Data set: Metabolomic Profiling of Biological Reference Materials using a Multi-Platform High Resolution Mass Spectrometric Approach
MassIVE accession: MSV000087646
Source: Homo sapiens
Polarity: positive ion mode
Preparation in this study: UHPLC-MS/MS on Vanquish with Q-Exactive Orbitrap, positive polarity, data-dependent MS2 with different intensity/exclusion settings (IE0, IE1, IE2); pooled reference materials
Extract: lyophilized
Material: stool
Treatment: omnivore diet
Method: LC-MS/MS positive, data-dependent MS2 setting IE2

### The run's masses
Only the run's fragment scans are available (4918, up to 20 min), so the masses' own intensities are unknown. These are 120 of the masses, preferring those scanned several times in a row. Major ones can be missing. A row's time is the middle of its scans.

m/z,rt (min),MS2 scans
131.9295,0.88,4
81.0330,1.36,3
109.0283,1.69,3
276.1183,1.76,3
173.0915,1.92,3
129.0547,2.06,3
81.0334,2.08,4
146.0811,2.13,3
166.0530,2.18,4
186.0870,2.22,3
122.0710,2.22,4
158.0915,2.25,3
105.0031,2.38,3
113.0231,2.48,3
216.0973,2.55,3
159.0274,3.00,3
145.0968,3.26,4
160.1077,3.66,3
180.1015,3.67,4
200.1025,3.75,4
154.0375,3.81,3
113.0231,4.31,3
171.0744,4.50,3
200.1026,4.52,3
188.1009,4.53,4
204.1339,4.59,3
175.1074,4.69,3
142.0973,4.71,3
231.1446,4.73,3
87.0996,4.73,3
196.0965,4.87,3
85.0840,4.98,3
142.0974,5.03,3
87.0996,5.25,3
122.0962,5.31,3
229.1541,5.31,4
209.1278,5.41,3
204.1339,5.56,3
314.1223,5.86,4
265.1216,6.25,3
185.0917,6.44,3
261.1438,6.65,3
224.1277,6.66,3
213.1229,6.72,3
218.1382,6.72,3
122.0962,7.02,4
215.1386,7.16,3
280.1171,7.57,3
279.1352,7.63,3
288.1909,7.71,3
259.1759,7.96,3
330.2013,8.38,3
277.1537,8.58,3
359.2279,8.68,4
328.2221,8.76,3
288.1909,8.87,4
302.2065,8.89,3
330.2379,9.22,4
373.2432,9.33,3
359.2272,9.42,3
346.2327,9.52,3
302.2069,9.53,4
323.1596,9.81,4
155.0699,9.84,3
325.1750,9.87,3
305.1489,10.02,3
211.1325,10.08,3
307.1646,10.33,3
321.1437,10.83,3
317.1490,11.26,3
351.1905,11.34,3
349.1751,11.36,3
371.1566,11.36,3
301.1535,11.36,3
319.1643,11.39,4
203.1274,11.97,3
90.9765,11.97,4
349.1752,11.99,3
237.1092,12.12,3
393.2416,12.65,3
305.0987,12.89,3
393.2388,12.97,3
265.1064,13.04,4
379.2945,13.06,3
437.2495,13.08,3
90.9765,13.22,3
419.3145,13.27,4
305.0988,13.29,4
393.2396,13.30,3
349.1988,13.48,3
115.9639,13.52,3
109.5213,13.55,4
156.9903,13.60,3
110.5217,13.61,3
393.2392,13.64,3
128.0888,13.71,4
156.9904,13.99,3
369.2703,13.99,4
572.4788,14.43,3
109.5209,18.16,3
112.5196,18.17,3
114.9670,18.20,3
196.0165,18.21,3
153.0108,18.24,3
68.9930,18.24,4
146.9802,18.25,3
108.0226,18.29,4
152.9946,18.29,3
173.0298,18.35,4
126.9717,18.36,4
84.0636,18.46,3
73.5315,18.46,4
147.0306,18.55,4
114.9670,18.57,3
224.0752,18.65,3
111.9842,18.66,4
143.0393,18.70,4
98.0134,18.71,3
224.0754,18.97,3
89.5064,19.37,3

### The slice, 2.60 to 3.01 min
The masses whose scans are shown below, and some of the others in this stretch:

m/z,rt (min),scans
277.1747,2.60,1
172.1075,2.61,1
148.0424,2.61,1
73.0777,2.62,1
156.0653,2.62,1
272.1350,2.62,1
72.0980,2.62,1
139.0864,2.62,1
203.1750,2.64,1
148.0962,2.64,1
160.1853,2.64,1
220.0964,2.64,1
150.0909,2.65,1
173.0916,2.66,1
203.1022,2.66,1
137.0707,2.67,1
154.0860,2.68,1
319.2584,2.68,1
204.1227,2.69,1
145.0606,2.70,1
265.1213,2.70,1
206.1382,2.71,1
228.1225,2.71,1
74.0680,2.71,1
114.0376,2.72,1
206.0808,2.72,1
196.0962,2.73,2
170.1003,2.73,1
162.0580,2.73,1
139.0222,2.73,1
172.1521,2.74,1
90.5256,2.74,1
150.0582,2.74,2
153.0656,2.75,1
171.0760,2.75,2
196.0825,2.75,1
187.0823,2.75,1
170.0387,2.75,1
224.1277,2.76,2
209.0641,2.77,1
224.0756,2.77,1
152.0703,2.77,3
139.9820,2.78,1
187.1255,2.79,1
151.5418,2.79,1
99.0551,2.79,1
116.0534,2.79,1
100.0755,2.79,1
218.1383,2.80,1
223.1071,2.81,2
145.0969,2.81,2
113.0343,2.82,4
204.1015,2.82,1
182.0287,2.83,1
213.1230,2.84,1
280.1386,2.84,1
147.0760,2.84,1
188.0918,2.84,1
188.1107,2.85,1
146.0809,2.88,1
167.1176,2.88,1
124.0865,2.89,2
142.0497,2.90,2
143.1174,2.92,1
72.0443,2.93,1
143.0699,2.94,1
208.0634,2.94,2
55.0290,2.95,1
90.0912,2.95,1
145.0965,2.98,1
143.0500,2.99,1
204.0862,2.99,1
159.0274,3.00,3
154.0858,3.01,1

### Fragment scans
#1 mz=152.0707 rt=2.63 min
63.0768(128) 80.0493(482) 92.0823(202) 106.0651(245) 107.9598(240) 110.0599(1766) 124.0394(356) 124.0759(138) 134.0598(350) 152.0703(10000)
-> Tentatively Acetaminophen, CC(=O)Nc1ccc(O)cc1 (C8H9NO2, [M+H]+). This scan alone may not settle the call.
Structure candidates for C8H9NO2 [M+H]+, most likely first: Acetaminophen, CC(=O)Nc1ccc(O)cc1, p=0.67 | not listed, p=0.33
Assigned peaks: 152.0703 = precursor | 134.0598 = C8H8NO+ (loss of H2O) | 124.0759 = C7H10NO+ (loss of CO) | 124.0394 = C6H6NO2+ (loss of C2H4) | 110.0599 = C6H8NO+ (loss of C2H2O) | 106.0651 = C7H8N+ (loss of CH2O2) | 80.0493 = C5H6N+ (loss of C3H4O2)

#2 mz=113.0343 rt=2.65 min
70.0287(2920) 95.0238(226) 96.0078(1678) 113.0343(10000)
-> [M+H]+ of C4H4N2O2, probably Uracil, O=c1cc[nH]c(=O)[nH]1. Class: Diazines.
Structure candidates for C4H4N2O2 [M+H]+, most likely first: Uracil, O=c1cc[nH]c(=O)[nH]1, p=0.80 | not listed, p=0.20
Assigned peaks: 113.0343 = precursor | 96.0078 = C4H2NO2+ (loss of NH3) | 95.0238 = C4H3N2O+ (loss of H2O) | 70.0287 = C3H4NO+ (loss of HNCO)

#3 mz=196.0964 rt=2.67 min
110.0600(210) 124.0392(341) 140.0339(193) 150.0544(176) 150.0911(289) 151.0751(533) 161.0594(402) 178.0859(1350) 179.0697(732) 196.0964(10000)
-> Composition C10H14NO3+; not identified further.
Assigned peaks: 196.0964 = precursor | 179.0697 = C10H11O3+ (loss of NH3) | 178.0859 = C10H12NO2+ (loss of H2O) | 161.0594 = C10H9O2+ (loss of H2O + NH3) | 151.0751 = C9H11O2+ (loss of CH3NO) | 150.0911 = C9H12NO+ (loss of CH2O2) | 150.0544 = C8H8NO2+ (loss of C2H6O) | 140.0339 = C6H6NO3+ (loss of C4H8) | 124.0392 = C6H6NO2+ (loss of C4H8O) | 110.0600 = C6H8NO+ (loss of C4H6O2)

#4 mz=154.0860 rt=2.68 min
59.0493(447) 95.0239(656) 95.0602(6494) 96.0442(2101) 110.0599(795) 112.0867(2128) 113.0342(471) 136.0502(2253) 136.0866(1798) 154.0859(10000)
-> Tentative composition C8H12NO2+. This scan alone may not settle the call.

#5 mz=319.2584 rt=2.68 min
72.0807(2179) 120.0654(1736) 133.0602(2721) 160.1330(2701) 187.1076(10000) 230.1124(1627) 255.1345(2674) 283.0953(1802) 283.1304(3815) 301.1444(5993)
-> Low-mass fragments fit 160.1330 C8H18NO2+, 120.0654 C4H10NO3+, 72.0807 C4H10N+. No confident formula. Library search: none.

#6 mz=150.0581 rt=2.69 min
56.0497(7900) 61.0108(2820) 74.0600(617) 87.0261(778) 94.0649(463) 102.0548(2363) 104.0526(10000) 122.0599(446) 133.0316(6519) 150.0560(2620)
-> [M+H]+, C5H11NO2S, CSCCC(N)C(=O)O, Methionine [level 2]. Belongs to Carboxylic acids and derivatives.
Assigned peaks: 133.0316 = C5H9O2S+ (loss of NH3) | 104.0526 = C4H10NS+ (loss of CH2O2) | 102.0548 = C4H8NO2+ (loss of CH4S) | 87.0261 = C4H7S+ (loss of CH5NO2) | 74.0600 = C3H8NO+ (loss of C2H4OS) | 61.0108 = C2H5S+ (loss of C3H7NO2) | 56.0497 = C3H6N+ (loss of C2H6O2S)

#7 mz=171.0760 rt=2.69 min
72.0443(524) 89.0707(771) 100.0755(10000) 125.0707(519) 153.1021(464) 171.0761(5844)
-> Likely formula C7H10N2O3 ([M+H]+, ion C7H11N2O3+).
Assigned peaks: 171.0761 = precursor | 125.0707 = C6H9N2O+ (loss of CH2O2) | 100.0755 = C5H10NO+ (loss of C2HNO2) | 89.0707 = C3H9N2O+ (loss of C4H2O2) | 72.0443 = C3H6NO+ (loss of C4H5NO2)

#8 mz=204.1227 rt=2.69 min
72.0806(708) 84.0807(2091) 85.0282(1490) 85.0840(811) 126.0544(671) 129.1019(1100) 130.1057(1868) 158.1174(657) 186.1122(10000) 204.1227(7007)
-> Composition C9H18NO4+; not identified further.
Assigned peaks: 204.1227 = precursor | 186.1122 = C9H16NO3+ (loss of H2O) | 158.1174 = C8H16NO2+ (loss of CH2O2) | 126.0544 = C6H8NO2+ | 85.0282 = C4H5O2+ | 84.0807 = C5H10N+ | 72.0806 = C4H10N+

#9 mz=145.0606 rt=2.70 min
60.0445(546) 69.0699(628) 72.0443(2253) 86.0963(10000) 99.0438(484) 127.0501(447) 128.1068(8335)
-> Composition C5H9N2O3+; not identified further. This scan alone may not settle the call. Much of the strong signal is not assigned to this ion.

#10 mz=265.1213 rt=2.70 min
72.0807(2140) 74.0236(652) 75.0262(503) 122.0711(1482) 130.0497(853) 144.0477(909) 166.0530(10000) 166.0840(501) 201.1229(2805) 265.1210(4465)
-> [M+H]+ of C10H20N2O4S; a weak lead is CC(C)C(N)C(=O)NC(CC[S+](C)[O-])C(=O)O or something close to it. Class: Carboxylic acids and derivatives.
Assigned peaks: 265.1210 = precursor | 201.1229 = C9H17N2O3+ (loss of CH4OS) | 166.0530 = C5H12NO3S+ (loss of C5H9NO) | 144.0477 = C6H10NOS+ | 130.0497 = C5H8NO3+ | 75.0262 = C3H7S+ | 74.0236 = C2H4NO2+ | 72.0807 = C4H10N+

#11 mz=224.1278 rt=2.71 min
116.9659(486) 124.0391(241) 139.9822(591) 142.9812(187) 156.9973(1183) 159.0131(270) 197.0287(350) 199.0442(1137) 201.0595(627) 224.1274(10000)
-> Low-mass fragments fit 124.0391 C6H6NO2+. No confident formula. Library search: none.

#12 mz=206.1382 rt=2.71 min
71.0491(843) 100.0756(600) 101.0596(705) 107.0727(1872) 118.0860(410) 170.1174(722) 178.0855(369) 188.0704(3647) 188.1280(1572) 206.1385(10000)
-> Likely formula C9H19NO4 ([M+H]+, ion C9H20NO4+).
Structure candidates for C9H19NO4 [M+H]+, most likely first: 5-[(1,3-dihydroxy-2-methylpropan-2-yl)amino]pentanoic acid, CC(CO)(CO)NCCCCC(=O)O, p=0.21 | not listed, p=0.79
Assigned peaks: 206.1385 = precursor | 188.1280 = C9H18NO3+ (loss of H2O) | 170.1174 = C9H16NO2+ (loss of 2 H2O) | 118.0860 = C5H12NO2+ (loss of C4H8O2) | 107.0727 = C7H9N+• | 101.0596 = C5H9O2+ | 100.0756 = C5H10NO+ | 71.0491 = C4H7O+

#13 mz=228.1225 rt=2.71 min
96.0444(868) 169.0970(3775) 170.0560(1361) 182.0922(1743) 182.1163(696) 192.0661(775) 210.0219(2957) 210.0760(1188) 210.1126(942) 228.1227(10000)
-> Tentative composition C11H18NO4+.

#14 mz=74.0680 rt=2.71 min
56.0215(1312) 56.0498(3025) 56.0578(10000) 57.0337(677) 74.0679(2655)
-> Composition C4H9O+; not identified further. The selected precursor is its M+1 isotope peak.

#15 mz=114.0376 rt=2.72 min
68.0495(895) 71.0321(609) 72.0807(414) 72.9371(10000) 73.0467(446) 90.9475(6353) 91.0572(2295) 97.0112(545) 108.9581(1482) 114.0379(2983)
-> Tentative composition C4H5N2O2+. The selected precursor is its M+1 isotope peak.

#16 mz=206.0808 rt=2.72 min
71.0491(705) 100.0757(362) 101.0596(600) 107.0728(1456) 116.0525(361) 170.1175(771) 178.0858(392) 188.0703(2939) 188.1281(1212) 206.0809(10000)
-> Likely formula C11H11NO3 ([M+H]+, ion C11H12NO3+).
Assigned peaks: 206.0809 = precursor | 188.0703 = C11H10NO2+ (loss of H2O) | 178.0858 = C10H12NO2+ (loss of CO) | 107.0728 = C7H9N+• | 101.0596 = C5H9O2+ | 71.0491 = C4H7O+

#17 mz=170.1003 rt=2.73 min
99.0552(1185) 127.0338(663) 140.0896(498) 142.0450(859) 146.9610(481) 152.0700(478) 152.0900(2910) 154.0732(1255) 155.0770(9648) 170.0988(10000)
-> Composition C8H13N2O2+; not identified further. The selected precursor is its M+1 isotope peak.

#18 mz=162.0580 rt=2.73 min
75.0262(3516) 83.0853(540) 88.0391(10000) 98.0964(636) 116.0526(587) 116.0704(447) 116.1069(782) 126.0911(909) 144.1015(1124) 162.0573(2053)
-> Composition C6H12NO2S+; not identified further.
Assigned peaks: 162.0573 = precursor | 116.0704 = C5H10NO2+ (loss of CH2S) | 116.0526 = C5H10NS+ (loss of CH2O2) | 98.0964 = C6H12N+ (loss of O2S) | 88.0391 = C3H6NO2+ (loss of C3H6S) | 83.0853 = C6H11+ (loss of HNO2S) | 75.0262 = C3H7S+ (loss of C3H5NO2)

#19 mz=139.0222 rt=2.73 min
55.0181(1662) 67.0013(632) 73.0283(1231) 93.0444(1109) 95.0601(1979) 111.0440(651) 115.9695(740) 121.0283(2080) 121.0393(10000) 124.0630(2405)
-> Low-mass fragments fit 73.0283 C3H5O2+, 55.0181 C3H3O+. No confident formula. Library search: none.

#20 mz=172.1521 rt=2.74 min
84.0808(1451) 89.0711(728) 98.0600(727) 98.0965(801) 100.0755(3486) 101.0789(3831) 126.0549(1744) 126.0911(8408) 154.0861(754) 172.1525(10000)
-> Composition C9H19N2O+; not identified further. The selected precursor is its M+1 isotope peak.

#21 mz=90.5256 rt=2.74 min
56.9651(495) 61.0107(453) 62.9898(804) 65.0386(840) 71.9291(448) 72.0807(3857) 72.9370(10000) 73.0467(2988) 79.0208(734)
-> No confident formula. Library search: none.

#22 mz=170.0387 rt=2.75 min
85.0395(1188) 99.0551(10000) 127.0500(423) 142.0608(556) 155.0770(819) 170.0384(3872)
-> Tentative composition C5H5N4O3+. The selected precursor is its M+1 isotope peak.

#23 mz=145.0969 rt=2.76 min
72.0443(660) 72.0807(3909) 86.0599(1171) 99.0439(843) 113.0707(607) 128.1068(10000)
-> Likely formula C6H12N2O2 ([M+H]+, ion C6H13N2O2+). Much of the strong signal is not assigned to this ion.

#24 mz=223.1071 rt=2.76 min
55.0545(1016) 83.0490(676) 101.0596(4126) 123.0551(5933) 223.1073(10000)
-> [M]+ of C11H15N2O3; a weak lead is 5-(3-carbamoylpyridin-1-ium-1-yl)pentanoic acid, NC(=O)c1ccc[n+](CCCCC(=O)O)c1 or something close to it.
Structure candidates for C11H15N2O3 [M]+, most likely first: 5-(3-carbamoylpyridin-1-ium-1-yl)pentanoic acid, NC(=O)c1ccc[n+](CCCCC(=O)O)c1, p=0.47 | 5-(4-carbamoylpyridin-1-ium-1-yl)pentanoic acid, NC(=O)c1cc[n+](CCCCC(=O)O)cc1, p=0.12 | not listed, p=0.41
Assigned peaks: 223.1073 = precursor | 123.0551 = C6H7N2O+ | 101.0596 = C5H9O2+ | 83.0490 = C5H7O+ | 55.0545 = C4H7+

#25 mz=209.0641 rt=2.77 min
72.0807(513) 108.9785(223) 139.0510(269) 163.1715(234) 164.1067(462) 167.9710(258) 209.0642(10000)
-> Composition C6H10N4NaO3+; not identified further. This ion alone may not settle the call.

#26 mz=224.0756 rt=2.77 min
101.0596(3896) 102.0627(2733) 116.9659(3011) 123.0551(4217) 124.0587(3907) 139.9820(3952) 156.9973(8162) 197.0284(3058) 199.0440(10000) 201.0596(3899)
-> No confident formula. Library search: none.

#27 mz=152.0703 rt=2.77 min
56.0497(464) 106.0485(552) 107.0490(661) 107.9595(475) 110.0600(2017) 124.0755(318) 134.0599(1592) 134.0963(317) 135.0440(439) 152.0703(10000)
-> Composition C8H10NO2+; not identified further.
Assigned peaks: 152.0703 = precursor | 135.0440 = C8H7O2+ (loss of NH3) | 134.0599 = C8H8NO+ (loss of H2O) | 124.0755 = C7H10NO+ (loss of CO) | 110.0600 = C6H8NO+ (loss of C2H2O) | 107.0490 = C7H7O+ (loss of CH3NO) | 56.0497 = C3H6N+ (loss of C5H4O2)

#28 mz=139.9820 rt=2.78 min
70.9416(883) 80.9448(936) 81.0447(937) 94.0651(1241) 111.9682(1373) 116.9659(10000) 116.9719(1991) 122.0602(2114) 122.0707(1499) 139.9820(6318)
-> Likely inorganic or metal-containing ion.

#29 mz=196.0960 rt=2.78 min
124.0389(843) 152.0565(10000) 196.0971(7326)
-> Tentative composition C10H14NO3+. This scan alone may not settle the call.

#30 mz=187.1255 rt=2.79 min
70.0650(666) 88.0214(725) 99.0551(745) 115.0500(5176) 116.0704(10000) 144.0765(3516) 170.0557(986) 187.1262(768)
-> Low-mass fragments fit 70.0650 C4H8N+. No confident formula. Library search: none.

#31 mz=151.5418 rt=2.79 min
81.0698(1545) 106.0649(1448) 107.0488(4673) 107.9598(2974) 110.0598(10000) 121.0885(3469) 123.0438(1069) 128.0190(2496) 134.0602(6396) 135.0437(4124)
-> No confident formula. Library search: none.

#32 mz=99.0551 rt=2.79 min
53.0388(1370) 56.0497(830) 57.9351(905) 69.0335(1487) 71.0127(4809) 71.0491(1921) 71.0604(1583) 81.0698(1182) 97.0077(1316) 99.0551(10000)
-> Composition C4H7N2O+; not identified further.

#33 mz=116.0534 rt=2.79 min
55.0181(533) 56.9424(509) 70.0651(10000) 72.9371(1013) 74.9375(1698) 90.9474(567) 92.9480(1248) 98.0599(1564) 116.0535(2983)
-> Tentative composition C4H7N2O2+. The selected precursor is its M+1 isotope peak.

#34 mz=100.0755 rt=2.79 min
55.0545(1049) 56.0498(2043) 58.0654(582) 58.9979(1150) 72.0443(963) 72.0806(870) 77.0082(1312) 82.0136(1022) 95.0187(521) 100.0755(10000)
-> Composition C5H10NO+; not identified further.
Assigned peaks: 100.0755 = precursor | 72.0806 = C4H10N+ (loss of CO) | 72.0443 = C3H6NO+ (loss of C2H4) | 58.0654 = C3H8N+ (loss of C2H2O) | 56.0498 = C3H6N+ (loss of C2H4O) | 55.0545 = C4H7+ (loss of CH3NO)

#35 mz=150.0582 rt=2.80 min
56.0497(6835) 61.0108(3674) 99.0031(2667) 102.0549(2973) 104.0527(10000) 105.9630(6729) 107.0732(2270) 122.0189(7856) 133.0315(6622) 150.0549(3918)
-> [M+H]+ of C5H11NO2S, probably Methionine, CSCCC(N)C(=O)O. Class: Carboxylic acids and derivatives.
Structure candidates for C5H11NO2S [M+H]+, most likely first: Methionine, CSCCC(N)C(=O)O, p=0.89 | not listed, p=0.11
Assigned peaks: 133.0315 = C5H9O2S+ (loss of NH3) | 104.0527 = C4H10NS+ (loss of CH2O2) | 102.0549 = C4H8NO2+ (loss of CH4S) | 61.0108 = C2H5S+ (loss of C3H7NO2) | 56.0497 = C3H6N+ (loss of C2H6O2S)

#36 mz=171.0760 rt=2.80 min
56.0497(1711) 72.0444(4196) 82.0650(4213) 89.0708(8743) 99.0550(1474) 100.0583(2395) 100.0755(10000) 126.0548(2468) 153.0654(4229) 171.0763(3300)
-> Composition C7H11N2O3+; not identified further.
Assigned peaks: 171.0763 = precursor | 153.0654 = C7H9N2O2+ (loss of H2O) | 126.0548 = C6H8NO2+ (loss of CH3NO) | 100.0755 = C5H10NO+ (loss of C2HNO2) | 99.0550 = C4H7N2O+ (loss of C3H4O2) | 89.0708 = C3H9N2O+ (loss of C4H2O2) | 82.0650 = C5H8N+ (loss of C2H3NO3) | 72.0444 = C3H6NO+ (loss of C4H5NO2) | 56.0497 = C3H6N+

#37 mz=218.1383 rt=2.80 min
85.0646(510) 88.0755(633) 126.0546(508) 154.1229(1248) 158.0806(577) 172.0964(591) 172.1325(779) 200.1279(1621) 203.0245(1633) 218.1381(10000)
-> Composition C10H20NO4+; not identified further.
Assigned peaks: 218.1381 = precursor | 200.1279 = C10H18NO3+ (loss of H2O) | 172.1325 = C9H18NO2+ (loss of CH2O2) | 172.0964 = C8H14NO3+ (loss of C2H6O) | 158.0806 = C7H12NO3+ (loss of C3H8O) | 154.1229 = C9H16NO+ (loss of CH2O2 + H2O) | 88.0755 = C4H10NO+ | 85.0646 = C5H9O+

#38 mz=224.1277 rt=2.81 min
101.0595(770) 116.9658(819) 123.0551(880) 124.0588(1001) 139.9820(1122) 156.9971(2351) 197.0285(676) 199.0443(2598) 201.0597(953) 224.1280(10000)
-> Tentative composition C12H18NO3+. The call may need more than this one scan.

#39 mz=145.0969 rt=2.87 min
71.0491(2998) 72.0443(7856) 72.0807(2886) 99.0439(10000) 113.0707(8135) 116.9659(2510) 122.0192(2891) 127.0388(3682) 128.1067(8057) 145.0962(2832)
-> Composition C6H13N2O2+; not identified further.
Assigned peaks: 145.0962 = precursor | 113.0707 = C5H9N2O+ (loss of CH4O) | 99.0439 = C5H7O2+ (loss of CH6N2) | 72.0807 = C4H10N+ (loss of C2H3NO2) | 72.0443 = C3H6NO+ (loss of C3H7NO) | 71.0491 = C4H7O+ (loss of C2H6N2O)

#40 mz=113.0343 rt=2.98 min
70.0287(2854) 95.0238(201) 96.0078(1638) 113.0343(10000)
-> [M+H]+ of C4H4N2O2, probably Uracil, O=c1cc[nH]c(=O)[nH]1. Class: Diazines.
Structure candidates for C4H4N2O2 [M+H]+, most likely first: Uracil, O=c1cc[nH]c(=O)[nH]1, p=0.79 | not listed, p=0.21
Assigned peaks: 113.0343 = precursor | 96.0078 = C4H2NO2+ (loss of NH3) | 95.0238 = C4H3N2O+ (loss of H2O) | 70.0287 = C3H4NO+ (loss of HNCO)

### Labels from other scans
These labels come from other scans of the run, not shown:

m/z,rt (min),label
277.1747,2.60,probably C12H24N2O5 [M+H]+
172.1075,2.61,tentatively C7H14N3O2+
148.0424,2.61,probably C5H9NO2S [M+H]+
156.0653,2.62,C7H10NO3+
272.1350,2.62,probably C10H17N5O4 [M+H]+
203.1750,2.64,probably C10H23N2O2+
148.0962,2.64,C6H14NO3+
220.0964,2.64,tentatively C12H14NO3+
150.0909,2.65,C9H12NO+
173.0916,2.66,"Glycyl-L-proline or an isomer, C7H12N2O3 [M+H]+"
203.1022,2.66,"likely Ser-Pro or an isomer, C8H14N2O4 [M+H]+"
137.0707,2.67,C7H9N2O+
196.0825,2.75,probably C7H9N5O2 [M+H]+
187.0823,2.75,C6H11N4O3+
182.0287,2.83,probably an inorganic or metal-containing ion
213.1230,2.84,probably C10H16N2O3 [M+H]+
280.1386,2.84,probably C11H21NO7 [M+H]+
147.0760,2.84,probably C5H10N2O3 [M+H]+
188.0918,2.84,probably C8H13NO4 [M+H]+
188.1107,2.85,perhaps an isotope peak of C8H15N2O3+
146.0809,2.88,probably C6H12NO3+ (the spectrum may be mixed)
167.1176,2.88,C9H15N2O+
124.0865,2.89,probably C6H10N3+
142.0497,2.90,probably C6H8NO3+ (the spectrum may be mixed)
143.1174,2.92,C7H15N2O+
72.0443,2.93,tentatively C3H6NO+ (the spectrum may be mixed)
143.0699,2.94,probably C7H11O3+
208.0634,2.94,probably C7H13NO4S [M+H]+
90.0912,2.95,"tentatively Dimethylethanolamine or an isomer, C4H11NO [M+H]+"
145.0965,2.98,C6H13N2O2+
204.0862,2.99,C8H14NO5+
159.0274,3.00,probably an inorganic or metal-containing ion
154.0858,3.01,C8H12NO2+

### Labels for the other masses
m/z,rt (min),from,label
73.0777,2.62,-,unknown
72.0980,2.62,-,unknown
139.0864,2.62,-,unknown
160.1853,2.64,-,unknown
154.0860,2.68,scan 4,tentatively C8H12NO2+
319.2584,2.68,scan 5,unknown
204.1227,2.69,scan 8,C9H18NO4+
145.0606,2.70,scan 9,probably C5H9N2O3+ (the spectrum may be mixed)
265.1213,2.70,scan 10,"tentatively CC(C)C(N)C(=O)NC(CC[S+](C)[O-])C(=O)O or an isomer, C10H20N2O4S [M+H]+"
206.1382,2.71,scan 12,probably C9H19NO4 [M+H]+
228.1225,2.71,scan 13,tentatively C11H18NO4+
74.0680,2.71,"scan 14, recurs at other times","perhaps an isotope peak of C4H9O+ (perhaps background, or a peak's tail)"
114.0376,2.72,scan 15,perhaps an isotope peak of C4H5N2O2+
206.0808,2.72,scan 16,probably C11H11NO3 [M+H]+
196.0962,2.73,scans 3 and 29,C10H14NO3+
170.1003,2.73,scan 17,perhaps an isotope peak of C8H13N2O2+
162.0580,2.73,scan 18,C6H12NO2S+
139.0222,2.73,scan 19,unknown
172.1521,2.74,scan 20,perhaps an isotope peak of C9H19N2O+
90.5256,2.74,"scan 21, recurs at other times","unknown (perhaps background, or a peak's tail)"
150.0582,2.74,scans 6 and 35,"putatively Methionine, C5H11NO2S [M+H]+"
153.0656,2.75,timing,probably [M+H-H2O]+ of the molecule that gives 171.0760 (C7H10N2O3)
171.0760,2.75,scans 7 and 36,probably C7H10N2O3 [M+H]+
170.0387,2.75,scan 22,perhaps an isotope peak of C5H5N4O3+
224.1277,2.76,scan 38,tentatively C12H18NO3+
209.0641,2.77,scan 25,probably C6H10N4NaO3+
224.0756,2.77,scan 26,unknown
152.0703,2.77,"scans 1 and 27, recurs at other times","tentatively Acetaminophen, C8H9NO2 [M+H]+ (perhaps background, or a peak's tail)"
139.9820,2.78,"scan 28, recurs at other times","probably an inorganic or metal-containing ion (perhaps background, or a peak's tail)"
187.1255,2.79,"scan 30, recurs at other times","unknown (perhaps background, or a peak's tail)"
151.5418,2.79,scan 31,unknown
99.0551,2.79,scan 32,probably C4H7N2O+
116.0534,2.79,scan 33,perhaps an isotope peak of C4H7N2O2+
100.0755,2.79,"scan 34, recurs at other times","C5H10NO+ (perhaps background, or a peak's tail)"
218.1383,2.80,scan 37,C10H20NO4+
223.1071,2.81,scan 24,"tentatively 5-(3-carbamoylpyridin-1-ium-1-yl)pentanoic acid or an isomer, C11H15N2O3 [M]+"
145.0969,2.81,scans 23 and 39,probably C6H12N2O2 [M+H]+ (the spectrum may be mixed)
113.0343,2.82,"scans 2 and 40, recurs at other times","likely Uracil, C4H4N2O2 [M+H]+ (perhaps background, or a peak's tail)"
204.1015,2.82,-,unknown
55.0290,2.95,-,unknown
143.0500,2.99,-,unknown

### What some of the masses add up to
- At 2.75 min, 2 masses probably come from one molecule, C7H10N2O3: 171.0760 [M+H]+ and 153.0656 [M+H-H2O]+.